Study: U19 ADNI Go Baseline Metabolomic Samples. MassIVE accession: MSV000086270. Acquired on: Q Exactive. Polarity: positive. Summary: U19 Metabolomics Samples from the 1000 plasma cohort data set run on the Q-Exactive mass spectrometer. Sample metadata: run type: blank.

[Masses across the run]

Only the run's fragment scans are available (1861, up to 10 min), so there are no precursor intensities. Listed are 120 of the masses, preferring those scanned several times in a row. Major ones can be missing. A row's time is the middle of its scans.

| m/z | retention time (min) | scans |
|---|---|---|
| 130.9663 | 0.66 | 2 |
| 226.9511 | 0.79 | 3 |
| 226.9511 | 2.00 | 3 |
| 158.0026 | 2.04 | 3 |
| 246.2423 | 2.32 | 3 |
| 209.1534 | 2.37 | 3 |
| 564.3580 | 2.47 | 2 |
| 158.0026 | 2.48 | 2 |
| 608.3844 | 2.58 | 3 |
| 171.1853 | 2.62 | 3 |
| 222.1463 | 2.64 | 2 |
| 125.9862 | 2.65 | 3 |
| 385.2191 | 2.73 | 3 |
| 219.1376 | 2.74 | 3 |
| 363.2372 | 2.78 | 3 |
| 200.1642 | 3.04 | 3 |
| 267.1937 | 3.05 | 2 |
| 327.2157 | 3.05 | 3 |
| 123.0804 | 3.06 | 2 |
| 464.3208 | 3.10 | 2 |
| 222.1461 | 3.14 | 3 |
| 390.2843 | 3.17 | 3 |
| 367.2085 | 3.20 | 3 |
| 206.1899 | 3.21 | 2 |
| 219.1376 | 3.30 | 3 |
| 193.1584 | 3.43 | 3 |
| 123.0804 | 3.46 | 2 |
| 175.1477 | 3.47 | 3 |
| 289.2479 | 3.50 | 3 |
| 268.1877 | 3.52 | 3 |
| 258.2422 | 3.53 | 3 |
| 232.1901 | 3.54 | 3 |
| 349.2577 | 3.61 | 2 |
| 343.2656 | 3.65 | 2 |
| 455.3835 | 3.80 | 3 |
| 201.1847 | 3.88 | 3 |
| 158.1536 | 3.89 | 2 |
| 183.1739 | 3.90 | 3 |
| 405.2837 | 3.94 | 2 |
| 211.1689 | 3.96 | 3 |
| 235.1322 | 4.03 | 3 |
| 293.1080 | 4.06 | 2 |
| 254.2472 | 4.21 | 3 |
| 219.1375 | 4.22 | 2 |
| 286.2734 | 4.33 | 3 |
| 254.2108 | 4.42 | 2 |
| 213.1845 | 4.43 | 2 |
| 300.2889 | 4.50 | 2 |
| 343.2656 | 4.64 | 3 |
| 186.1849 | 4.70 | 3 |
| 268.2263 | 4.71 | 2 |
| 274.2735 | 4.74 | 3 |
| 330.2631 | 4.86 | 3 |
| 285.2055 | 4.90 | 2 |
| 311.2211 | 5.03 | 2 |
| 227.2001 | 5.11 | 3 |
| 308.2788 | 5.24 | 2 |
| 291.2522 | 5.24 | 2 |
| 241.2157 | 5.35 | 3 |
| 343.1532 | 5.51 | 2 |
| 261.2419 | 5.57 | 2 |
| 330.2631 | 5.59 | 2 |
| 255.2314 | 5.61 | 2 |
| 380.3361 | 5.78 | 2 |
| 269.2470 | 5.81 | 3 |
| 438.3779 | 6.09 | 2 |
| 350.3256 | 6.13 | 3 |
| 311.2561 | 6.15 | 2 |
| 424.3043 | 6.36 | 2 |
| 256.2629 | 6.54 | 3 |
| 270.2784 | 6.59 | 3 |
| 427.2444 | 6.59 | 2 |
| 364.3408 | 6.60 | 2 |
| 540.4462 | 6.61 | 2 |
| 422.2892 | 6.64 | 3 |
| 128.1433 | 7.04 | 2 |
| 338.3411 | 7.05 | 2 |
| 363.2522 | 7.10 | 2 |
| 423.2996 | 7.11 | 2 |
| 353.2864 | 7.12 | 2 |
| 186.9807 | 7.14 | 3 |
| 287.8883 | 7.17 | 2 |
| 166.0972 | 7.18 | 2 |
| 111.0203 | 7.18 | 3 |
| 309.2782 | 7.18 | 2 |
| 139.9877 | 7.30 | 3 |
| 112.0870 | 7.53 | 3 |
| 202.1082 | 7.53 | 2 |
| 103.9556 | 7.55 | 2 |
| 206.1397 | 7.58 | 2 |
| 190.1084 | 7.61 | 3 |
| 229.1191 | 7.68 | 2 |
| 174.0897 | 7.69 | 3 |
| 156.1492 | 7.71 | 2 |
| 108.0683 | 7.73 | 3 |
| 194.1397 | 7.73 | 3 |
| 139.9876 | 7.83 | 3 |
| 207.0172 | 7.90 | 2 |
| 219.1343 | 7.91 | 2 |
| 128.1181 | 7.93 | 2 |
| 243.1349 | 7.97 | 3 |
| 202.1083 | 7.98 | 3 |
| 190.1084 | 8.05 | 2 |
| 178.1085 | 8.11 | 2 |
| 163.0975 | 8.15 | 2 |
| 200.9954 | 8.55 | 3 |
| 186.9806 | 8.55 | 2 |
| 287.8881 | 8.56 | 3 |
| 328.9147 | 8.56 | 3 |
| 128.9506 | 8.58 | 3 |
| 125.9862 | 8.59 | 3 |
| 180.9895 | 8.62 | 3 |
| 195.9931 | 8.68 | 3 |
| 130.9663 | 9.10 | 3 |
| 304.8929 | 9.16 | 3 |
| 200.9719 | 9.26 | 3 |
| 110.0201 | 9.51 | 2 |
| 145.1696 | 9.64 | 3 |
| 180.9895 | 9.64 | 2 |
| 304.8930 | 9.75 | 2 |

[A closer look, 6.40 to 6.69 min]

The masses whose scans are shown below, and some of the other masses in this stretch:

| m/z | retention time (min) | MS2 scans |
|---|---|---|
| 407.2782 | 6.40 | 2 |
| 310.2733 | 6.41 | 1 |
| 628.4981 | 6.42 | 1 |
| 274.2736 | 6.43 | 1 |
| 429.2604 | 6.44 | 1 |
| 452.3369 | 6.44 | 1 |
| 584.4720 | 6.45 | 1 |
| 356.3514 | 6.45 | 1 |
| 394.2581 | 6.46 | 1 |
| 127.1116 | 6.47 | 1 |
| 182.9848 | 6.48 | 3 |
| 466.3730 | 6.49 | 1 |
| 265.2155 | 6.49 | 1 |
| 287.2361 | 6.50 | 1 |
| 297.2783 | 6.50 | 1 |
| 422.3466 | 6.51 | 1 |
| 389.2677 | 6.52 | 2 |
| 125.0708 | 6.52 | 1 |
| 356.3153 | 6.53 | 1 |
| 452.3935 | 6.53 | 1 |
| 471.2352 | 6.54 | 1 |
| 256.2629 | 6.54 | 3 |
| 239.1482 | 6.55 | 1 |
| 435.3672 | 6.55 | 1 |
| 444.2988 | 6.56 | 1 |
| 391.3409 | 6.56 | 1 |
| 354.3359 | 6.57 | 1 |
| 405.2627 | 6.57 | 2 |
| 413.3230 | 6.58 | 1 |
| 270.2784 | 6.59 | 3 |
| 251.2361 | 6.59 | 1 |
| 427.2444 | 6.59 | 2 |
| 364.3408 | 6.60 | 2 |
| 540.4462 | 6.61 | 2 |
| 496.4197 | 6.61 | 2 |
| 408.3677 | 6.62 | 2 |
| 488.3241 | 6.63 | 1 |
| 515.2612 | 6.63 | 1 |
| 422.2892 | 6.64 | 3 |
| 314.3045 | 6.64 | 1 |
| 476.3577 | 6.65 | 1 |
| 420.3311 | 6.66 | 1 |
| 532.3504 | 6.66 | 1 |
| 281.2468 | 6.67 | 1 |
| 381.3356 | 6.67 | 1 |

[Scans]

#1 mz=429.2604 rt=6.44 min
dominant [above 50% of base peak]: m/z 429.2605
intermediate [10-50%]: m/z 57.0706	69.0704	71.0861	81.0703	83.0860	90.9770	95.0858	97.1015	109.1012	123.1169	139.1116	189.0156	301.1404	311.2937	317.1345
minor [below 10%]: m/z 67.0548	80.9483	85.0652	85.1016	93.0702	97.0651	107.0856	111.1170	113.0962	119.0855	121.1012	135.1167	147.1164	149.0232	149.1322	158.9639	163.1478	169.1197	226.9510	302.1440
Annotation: C24H38NaO5+; most likely C24H38O5 as [M+Na]+. No structure assigned.
Peak formulas, by exact mass: 429.2605: precursor; 301.1404: C16H22NaO4+; 189.0156: C8H6NaO4+; 169.1197: C8H18NaO2+; 163.1478: C12H19+; 149.1322: C11H17+; 149.0232: C8H5O3+; 147.1164: C11H15+; 139.1116: C9H15O+; 119.0855: C9H11+; 113.0962: C7H13O+; 111.1170: C8H15+; 109.1012: C8H13+; 107.0856: C8H11+; 97.1015: C7H13+; 97.0651: C6H9O+; 95.0858: C7H11+; 93.0702: C7H9+; 85.1016: C6H13+; 85.0652: C5H9O+; 83.0860: C6H11+; 81.0703: C6H9+; 71.0861: C5H11+; 69.0704: C5H9+; 67.0548: C5H7+; 57.0706: C4H9+

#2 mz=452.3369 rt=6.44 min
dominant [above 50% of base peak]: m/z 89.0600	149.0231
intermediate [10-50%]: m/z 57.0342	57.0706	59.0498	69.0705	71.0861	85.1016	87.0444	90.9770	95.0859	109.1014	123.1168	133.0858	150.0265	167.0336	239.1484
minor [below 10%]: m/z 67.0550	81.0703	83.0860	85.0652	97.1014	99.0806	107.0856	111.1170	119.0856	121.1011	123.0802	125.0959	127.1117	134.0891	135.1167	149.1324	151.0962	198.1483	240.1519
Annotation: C26H46NO5+; most likely C26H42O5 as [M+NH4]+. No structure assigned.
Peak formulas, by exact mass: 198.1483: C11H20NO2+; 167.0336: C8H7O4+; 151.0962: C6H15O4+; 149.1324: C11H17+; 149.0231: C8H5O3+; 127.1117: C8H15O+; 125.0959: C8H13O+; 123.0802: C8H11O+; 119.0856: C9H11+; 111.1170: C8H15+; 109.1014: C8H13+; 107.0856: C8H11+; 99.0806: C6H11O+; 97.1014: C7H13+; 95.0859: C7H11+; 87.0444: C4H7O2+; 85.1016: C6H13+; 85.0652: C5H9O+; 83.0860: C6H11+; 81.0703: C6H9+; 71.0861: C5H11+; 69.0705: C5H9+; 67.0550: C5H7+; 59.0498: C3H7O+; 57.0706: C4H9+; 57.0342: C3H5O+

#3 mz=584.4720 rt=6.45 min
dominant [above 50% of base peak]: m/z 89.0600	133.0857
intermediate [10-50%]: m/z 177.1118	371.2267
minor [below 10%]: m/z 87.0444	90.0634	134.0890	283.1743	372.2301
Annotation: [M+NH4]+ of C30H62O9; a weak lead is CCCCCCCCCCCCCCOCCOCCOCCOCCOCCOCCOCCOCCO or something close to it.
Peak formulas, by exact mass: 177.1118: C8H17O4+; 133.0857: C6H13O3+; 89.0600: C4H9O2+; 87.0444: C4H7O2+

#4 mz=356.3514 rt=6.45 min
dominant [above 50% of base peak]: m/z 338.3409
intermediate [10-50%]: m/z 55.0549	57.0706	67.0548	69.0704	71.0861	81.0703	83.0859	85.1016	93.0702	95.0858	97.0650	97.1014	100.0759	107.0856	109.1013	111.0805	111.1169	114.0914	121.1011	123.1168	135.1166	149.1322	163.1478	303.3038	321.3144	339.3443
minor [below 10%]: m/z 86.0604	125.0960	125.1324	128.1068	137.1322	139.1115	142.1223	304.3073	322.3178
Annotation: C22H46NO2+; most likely C22H45NO2 as [M+H]+. No structure assigned.
Peak formulas, by exact mass: 163.1478: C12H19+; 149.1322: C11H17+; 142.1223: C8H16NO+; 139.1115: C9H15O+; 137.1322: C10H17+; 128.1068: C7H14NO+; 125.1324: C9H17+; 125.0960: C8H13O+; 114.0914: C6H12NO+; 111.1169: C8H15+; 111.0805: C7H11O+; 109.1013: C8H13+; 107.0856: C8H11+; 100.0759: C5H10NO+; 97.1014: C7H13+; 97.0650: C6H9O+; 95.0858: C7H11+; 93.0702: C7H9+; 86.0604: C4H8NO+; 85.1016: C6H13+; 83.0859: C6H11+; 81.0703: C6H9+; 71.0861: C5H11+; 69.0704: C5H9+; 67.0548: C5H7+; 57.0706: C4H9+; 55.0549: C4H7+

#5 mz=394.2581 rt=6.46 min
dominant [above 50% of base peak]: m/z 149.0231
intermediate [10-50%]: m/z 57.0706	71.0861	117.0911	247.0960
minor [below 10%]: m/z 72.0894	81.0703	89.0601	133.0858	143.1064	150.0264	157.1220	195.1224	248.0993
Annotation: Tentative composition C22H36NO5+. A better scan would help confirm this.
Peak formulas, by exact mass: 195.1224: C8H19O5+; 149.0231: C8H5O3+; 117.0911: C6H13O2+; 81.0703: C6H9+; 71.0861: C5H11+; 57.0706: C4H9+

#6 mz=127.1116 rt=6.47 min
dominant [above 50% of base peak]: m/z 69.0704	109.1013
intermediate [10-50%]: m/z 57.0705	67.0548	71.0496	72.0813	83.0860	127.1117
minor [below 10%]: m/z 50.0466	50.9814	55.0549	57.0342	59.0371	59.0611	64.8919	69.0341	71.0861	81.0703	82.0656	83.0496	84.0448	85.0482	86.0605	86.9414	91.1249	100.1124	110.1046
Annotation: C8H15O+; most likely C8H14O as [M+H]+. No structure assigned.
Peak formulas, by exact mass: 127.1117: precursor; 109.1013: C8H13+ loss of H2O; 83.0860: C6H11+ loss of C2H4O; 81.0703: C6H9+ loss of C2H6O; 71.0496: C4H7O+ loss of C4H8; 69.0704: C5H9+ loss of C3H6O; 67.0548: C5H7+ loss of C3H8O; 57.0705: C4H9+ loss of C4H6O; 57.0342: C3H5O+ loss of C5H10; 55.0549: C4H7+ loss of C4H8O
Possible structures for C8H14O [M+H]+ (probability): sulcatone, CC(=O)CCC=C(C)C (0.44); 5-Octen-2-one, CCC=CCCC(C)=O (0.05); 3,5-dimethylcyclohexanone, CC1CC(=O)CC(C)C1 (0.04); 5-Methyl-5-hepten-2-one, CC=C(C)CCC(C)=O (0.03); none of these (0.44)

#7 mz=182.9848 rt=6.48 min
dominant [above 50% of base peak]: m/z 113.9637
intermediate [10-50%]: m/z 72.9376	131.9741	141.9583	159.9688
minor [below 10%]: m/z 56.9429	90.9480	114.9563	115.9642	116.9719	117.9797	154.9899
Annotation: Likely inorganic or metal-containing ion.

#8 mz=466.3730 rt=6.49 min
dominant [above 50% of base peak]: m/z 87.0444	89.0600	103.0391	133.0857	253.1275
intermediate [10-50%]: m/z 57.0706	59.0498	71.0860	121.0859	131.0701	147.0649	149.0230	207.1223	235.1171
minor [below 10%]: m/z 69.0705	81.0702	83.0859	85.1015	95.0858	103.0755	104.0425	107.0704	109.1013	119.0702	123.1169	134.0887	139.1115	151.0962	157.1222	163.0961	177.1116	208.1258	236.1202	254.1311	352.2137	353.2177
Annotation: C24H52NO7+; most likely C24H48O7 as [M+NH4]+. No structure assigned.
Peak formulas, by exact mass: 253.1275: C10H21O7+; 235.1171: C10H19O6+; 207.1223: C9H19O5+; 163.0961: C7H15O4+; 157.1222: C9H17O2+; 151.0962: C6H15O4+; 147.0649: C6H11O4+; 131.0701: C6H11O3+; 109.1013: C8H13+; 103.0755: C5H11O2+; 103.0391: C4H7O3+; 95.0858: C7H11+; 87.0444: C4H7O2+; 85.1015: C6H13+; 81.0702: C6H9+; 71.0860: C5H11+; 69.0705: C5H9+; 59.0498: C3H7O+; 57.0706: C4H9+

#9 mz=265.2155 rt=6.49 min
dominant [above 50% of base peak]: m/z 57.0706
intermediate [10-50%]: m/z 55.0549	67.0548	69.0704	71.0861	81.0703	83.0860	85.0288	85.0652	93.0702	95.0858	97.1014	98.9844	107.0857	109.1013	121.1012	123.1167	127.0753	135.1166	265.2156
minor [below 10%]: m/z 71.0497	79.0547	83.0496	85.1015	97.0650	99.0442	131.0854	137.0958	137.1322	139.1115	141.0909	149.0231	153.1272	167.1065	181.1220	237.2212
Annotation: Tentative composition C17H29O2+. This spectrum alone may not be enough to confirm it.
Peak formulas, by exact mass: 265.2156: precursor; 237.2212: C16H29O+ loss of CO; 181.1220: C11H17O2+ loss of C6H12; 167.1065: C10H15O2+ loss of C7H14; 153.1272: C10H17O+; 141.0909: C8H13O2+; 139.1115: C9H15O+; 137.1322: C10H17+; 137.0958: C9H13O+; 131.0854: C10H11+; 127.0753: C7H11O2+; 109.1013: C8H13+; 107.0857: C8H11+; 99.0442: C5H7O2+; 97.1014: C7H13+; 97.0650: C6H9O+; 95.0858: C7H11+; 93.0702: C7H9+; 85.1015: C6H13+; 85.0652: C5H9O+; 85.0288: C4H5O2+; 83.0860: C6H11+; 83.0496: C5H7O+; 81.0703: C6H9+; 79.0547: C6H7+; 71.0861: C5H11+; 71.0497: C4H7O+; 69.0704: C5H9+; 67.0548: C5H7+; 57.0706: C4H9+; 55.0549: C4H7+

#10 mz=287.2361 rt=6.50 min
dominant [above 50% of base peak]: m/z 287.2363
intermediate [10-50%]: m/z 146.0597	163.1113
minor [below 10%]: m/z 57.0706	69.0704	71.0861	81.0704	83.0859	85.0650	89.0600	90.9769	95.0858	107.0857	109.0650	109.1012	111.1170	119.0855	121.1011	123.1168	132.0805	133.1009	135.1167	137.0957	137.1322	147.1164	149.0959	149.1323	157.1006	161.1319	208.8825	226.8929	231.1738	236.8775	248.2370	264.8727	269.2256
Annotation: The ion is C20H31O+.
Peak formulas, by exact mass: 287.2363: precursor; 231.1738: C16H23O+ loss of C4H8; 163.1113: C11H15O+; 161.1319: C12H17+; 157.1006: C12H13+; 149.1323: C11H17+; 149.0959: C10H13O+; 147.1164: C11H15+; 137.1322: C10H17+; 137.0957: C9H13O+; 133.1009: C10H13+; 119.0855: C9H11+; 111.1170: C8H15+; 109.1012: C8H13+; 109.0650: C7H9O+; 107.0857: C8H11+; 95.0858: C7H11+; 85.0650: C5H9O+; 83.0859: C6H11+; 81.0704: C6H9+; 71.0861: C5H11+; 69.0704: C5H9+; 57.0706: C4H9+
Possible structures for C20H30O [M+H]+ (probability): CC12C=CC3(CCC4C(C)(C)CCCC4(C)C3CC1)C2=O (0.07); C=C1CC23CCC4C(C)(C)CCCC4(C)C2C(=O)CC1C3 (0.04); none of these (0.89)

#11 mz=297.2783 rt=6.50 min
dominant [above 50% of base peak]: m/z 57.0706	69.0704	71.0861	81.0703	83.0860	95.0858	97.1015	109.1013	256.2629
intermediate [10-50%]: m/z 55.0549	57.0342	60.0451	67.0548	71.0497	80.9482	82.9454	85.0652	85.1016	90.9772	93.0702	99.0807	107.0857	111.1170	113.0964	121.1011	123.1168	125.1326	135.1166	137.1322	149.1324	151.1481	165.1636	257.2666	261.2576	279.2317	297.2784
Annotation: The ion is C19H37O2+.
Peak formulas, by exact mass: 297.2784: precursor; 261.2576: C19H33+ loss of 2 H2O; 165.1636: C12H21+; 151.1481: C11H19+; 149.1324: C11H17+; 137.1322: C10H17+; 125.1326: C9H17+; 113.0964: C7H13O+; 111.1170: C8H15+; 109.1013: C8H13+; 107.0857: C8H11+; 99.0807: C6H11O+; 97.1015: C7H13+; 95.0858: C7H11+; 93.0702: C7H9+; 85.1016: C6H13+; 85.0652: C5H9O+; 83.0860: C6H11+; 81.0703: C6H9+; 71.0861: C5H11+; 71.0497: C4H7O+; 69.0704: C5H9+; 67.0548: C5H7+; 57.0706: C4H9+; 57.0342: C3H5O+; 55.0549: C4H7+

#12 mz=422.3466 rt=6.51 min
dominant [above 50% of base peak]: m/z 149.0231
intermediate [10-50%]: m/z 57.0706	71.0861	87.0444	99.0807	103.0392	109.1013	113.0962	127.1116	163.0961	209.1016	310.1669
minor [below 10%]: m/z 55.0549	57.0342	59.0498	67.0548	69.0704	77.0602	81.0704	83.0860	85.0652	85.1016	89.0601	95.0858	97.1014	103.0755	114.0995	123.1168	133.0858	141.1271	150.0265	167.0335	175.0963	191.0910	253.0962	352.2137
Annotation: C22H48NO6+; most likely C22H44O6 as [M+NH4]+. No structure assigned.
Peak formulas, by exact mass: 209.1016: C8H17O6+; 191.0910: C8H15O5+; 163.0961: C7H15O4+; 141.1271: C9H17O+; 127.1116: C8H15O+; 113.0962: C7H13O+; 109.1013: C8H13+; 103.0392: C4H7O3+; 99.0807: C6H11O+; 95.0858: C7H11+; 87.0444: C4H7O2+; 85.1016: C6H13+; 71.0861: C5H11+; 69.0704: C5H9+; 59.0498: C3H7O+; 57.0706: C4H9+; 55.0549: C4H7+

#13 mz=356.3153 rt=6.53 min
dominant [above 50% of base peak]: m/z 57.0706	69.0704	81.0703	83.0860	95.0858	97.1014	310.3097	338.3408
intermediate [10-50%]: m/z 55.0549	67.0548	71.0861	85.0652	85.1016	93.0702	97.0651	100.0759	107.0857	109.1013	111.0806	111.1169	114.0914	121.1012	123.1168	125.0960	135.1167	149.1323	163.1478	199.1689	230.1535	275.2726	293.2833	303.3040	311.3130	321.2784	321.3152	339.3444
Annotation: C21H42NO3+; most likely C21H41NO3 as [M+H]+. No structure assigned.
Peak formulas, by exact mass: 321.2784: C21H37O2+ loss of H2O + NH3; 293.2833: C20H37O+ loss of CH5NO2; 275.2726: C20H35+; 199.1689: C12H23O2+; 163.1478: C12H19+; 149.1323: C11H17+; 125.0960: C8H13O+; 114.0914: C6H12NO+; 111.1169: C8H15+; 111.0806: C7H11O+; 109.1013: C8H13+; 107.0857: C8H11+; 100.0759: C5H10NO+; 97.1014: C7H13+; 97.0651: C6H9O+; 95.0858: C7H11+; 93.0702: C7H9+; 85.1016: C6H13+; 85.0652: C5H9O+; 83.0860: C6H11+; 81.0703: C6H9+; 71.0861: C5H11+; 69.0704: C5H9+; 67.0548: C5H7+; 57.0706: C4H9+; 55.0549: C4H7+

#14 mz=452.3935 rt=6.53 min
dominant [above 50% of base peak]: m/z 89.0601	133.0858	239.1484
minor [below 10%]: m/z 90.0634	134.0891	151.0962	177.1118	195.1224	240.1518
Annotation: [M+NH4]+ of C24H50O6; probably CCCCCCCCCCCCCCOCCOCCOCCOCCOCCO or a near isomer.
Peak formulas, by exact mass: 239.1484: C10H23O6+; 195.1224: C8H19O5+; 151.0962: C6H15O4+

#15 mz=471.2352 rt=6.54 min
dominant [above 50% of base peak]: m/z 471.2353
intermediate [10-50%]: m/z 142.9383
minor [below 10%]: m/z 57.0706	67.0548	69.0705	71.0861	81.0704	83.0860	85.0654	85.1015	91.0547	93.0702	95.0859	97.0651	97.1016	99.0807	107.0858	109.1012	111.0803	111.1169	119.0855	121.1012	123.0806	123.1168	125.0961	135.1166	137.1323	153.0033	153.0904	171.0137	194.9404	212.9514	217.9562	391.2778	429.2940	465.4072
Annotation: Small ions: 111.1169 C8H15+, 109.1012 C8H13+, 107.0858 C8H11+, 97.1016 C7H13+, 97.0651 C6H9O+, 95.0859 C7H11+, 83.0860 C6H11+, 81.0704 C6H9+. No confident formula. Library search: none.

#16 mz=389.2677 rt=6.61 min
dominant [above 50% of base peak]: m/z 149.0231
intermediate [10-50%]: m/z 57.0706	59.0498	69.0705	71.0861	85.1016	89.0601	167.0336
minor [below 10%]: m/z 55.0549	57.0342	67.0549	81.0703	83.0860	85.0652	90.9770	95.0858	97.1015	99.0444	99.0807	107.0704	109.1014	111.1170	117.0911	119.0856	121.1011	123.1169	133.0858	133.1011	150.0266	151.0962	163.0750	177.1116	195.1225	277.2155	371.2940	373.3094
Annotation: Appears at about the same time as scan 1, and together they fit one molecule, C24H38O5, as [M+Na]+ there and [M+H-H2O]+ here. The ion is then C24H37O4+.
Peak formulas, by exact mass: 167.0336: C8H7O4+; 151.0962: C6H15O4+; 149.0231: C8H5O3+; 109.1014: C8H13+; 97.1015: C7H13+; 95.0858: C7H11+; 85.1016: C6H13+; 83.0860: C6H11+; 81.0703: C6H9+; 71.0861: C5H11+; 69.0705: C5H9+; 59.0498: C3H7O+; 57.0706: C4H9+
Possible structures for C24H36O4 [M+H]+ (probability): 2-O-(2-cyclohexylethyl) 1-O-octyl benzene-1,2-dicarboxylate, CCCCCCCCOC(=O)c1ccccc1C(=O)OCCC1CCCCC1 (0.13); CCCCC(CC)COC(=O)c1ccccc1C(=O)OCCC1CCCCC1 (0.13); 2-O-(2-ethylcyclohexyl) 1-O-octyl benzene-1,2-dicarboxylate, CCCCCCCCOC(=O)c1ccccc1C(=O)OC1CCCCC1CC (0.05); none of these (0.69)

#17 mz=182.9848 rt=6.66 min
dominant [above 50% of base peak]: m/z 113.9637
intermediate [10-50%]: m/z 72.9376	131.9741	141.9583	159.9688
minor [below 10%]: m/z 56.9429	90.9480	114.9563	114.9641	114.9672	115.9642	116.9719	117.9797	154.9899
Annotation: Likely inorganic or metal-containing ion.

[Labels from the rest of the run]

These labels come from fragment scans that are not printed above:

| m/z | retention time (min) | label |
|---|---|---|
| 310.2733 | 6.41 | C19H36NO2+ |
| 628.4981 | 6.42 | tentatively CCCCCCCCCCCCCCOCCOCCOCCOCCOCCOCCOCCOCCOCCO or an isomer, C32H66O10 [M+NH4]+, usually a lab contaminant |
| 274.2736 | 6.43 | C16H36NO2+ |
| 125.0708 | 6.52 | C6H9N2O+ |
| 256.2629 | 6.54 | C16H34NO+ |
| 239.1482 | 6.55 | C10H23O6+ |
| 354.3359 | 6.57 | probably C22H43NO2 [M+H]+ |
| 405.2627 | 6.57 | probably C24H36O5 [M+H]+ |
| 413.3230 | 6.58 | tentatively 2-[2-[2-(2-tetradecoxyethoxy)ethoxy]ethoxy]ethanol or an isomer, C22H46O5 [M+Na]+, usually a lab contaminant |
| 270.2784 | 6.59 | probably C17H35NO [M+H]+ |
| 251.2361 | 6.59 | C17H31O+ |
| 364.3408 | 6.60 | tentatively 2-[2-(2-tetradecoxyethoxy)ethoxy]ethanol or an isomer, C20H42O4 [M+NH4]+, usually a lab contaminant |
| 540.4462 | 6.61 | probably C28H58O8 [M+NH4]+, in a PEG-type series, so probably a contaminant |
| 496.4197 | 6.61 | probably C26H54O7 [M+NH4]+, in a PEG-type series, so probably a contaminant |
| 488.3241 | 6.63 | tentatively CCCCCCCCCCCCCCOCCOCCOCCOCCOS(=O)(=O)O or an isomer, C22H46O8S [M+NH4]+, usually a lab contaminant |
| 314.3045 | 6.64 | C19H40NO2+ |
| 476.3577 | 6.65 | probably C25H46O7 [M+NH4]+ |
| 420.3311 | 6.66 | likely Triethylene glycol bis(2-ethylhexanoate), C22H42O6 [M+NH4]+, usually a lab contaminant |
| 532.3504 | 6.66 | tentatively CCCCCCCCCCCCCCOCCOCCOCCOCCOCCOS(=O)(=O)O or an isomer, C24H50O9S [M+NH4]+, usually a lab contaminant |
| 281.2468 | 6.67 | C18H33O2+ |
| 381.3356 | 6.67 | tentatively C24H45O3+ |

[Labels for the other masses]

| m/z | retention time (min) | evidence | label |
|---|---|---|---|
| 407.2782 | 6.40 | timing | probably [M+H]+ of the molecule that gives 429.2604 (C24H38O5) |
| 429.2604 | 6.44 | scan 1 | probably C24H38O5 [M+Na]+ |
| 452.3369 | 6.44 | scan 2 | probably C26H42O5 [M+NH4]+ |
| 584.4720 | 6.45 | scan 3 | tentatively CCCCCCCCCCCCCCOCCOCCOCCOCCOCCOCCOCCOCCO or an isomer, C30H62O9 [M+NH4]+, usually a lab contaminant |
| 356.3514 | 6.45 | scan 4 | probably C22H45NO2 [M+H]+ |
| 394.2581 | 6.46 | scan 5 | tentatively C22H36NO5+ |
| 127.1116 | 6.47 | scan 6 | probably C8H14O [M+H]+ |
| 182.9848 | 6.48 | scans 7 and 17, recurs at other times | probably an inorganic or metal-containing ion (perhaps background, or a peak's tail) |
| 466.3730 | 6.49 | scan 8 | probably C24H48O7 [M+NH4]+ |
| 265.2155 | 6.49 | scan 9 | tentatively C17H29O2+ |
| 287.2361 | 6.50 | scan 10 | C20H31O+ |
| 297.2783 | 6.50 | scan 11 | C19H37O2+ |
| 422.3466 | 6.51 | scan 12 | probably C22H44O6 [M+NH4]+ |
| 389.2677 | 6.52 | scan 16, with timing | probably [M+H-H2O]+ of the molecule that gives 429.2604 (C24H38O5) |
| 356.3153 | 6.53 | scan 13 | probably C21H41NO3 [M+H]+ |
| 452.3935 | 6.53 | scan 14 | likely CCCCCCCCCCCCCCOCCOCCOCCOCCOCCO or an isomer, C24H50O6 [M+NH4]+, usually a lab contaminant |
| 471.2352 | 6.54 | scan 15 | unknown |
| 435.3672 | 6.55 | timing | probably [M+H]+ of the molecule that gives 452.3935 (likely CCCCCCCCCCCCCCOCCOCCOCCOCCOCCO or an isomer), usually a lab contaminant |
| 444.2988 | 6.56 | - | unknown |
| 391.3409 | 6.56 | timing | probably [M+H]+ of the molecule that gives 413.3230 (C22H46O5), usually a lab contaminant |
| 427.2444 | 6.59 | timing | probably [M+Na]+ of the molecule that gives 405.2627 (C24H36O5) |
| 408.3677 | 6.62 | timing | probably [M+NH4]+ of the molecule that gives 413.3230 (C22H46O5), usually a lab contaminant |
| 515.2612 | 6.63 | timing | probably [M+2Na-H]+ of the molecule that gives 488.3241 (tentatively CCCCCCCCCCCCCCOCCOCCOCCOCCOS(=O)(=O)O or an isomer), usually a lab contaminant |
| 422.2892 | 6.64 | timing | probably [M+NH4]+ of the molecule that gives 405.2627 (C24H36O5) |

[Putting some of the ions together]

- At 6.44 min, 3 masses probably come from one molecule, C24H38O5: 429.2604 [M+Na]+, 407.2782 [M+H]+ and 389.2677 [M+H-H2O]+.
- At 6.53 min, 2 masses probably come from one molecule, likely CCCCCCCCCCCCCCOCCOCCOCCOCCOCCO or an isomer (C24H50O6), usually a lab contaminant: 452.3935 [M+NH4]+ and 435.3672 [M+H]+.
- At 6.57 min, 3 masses probably come from one molecule, C24H36O5: 405.2627 [M+H]+, 427.2444 [M+Na]+ and 422.2892 [M+NH4]+.
- At 6.58 min, 3 masses probably come from one molecule, tentatively 2-[2-[2-(2-tetradecoxyethoxy)ethoxy]ethoxy]ethanol or an isomer (C22H46O5), usually a lab contaminant: 413.3230 [M+Na]+, 391.3409 [M+H]+ and 408.3677 [M+NH4]+.
- At 6.63 min, 2 masses probably come from one molecule, tentatively CCCCCCCCCCCCCCOCCOCCOCCOCCOS(=O)(=O)O or an isomer (C22H46O8S), usually a lab contaminant: 488.3241 [M+NH4]+ and 515.2612 [M+2Na-H]+.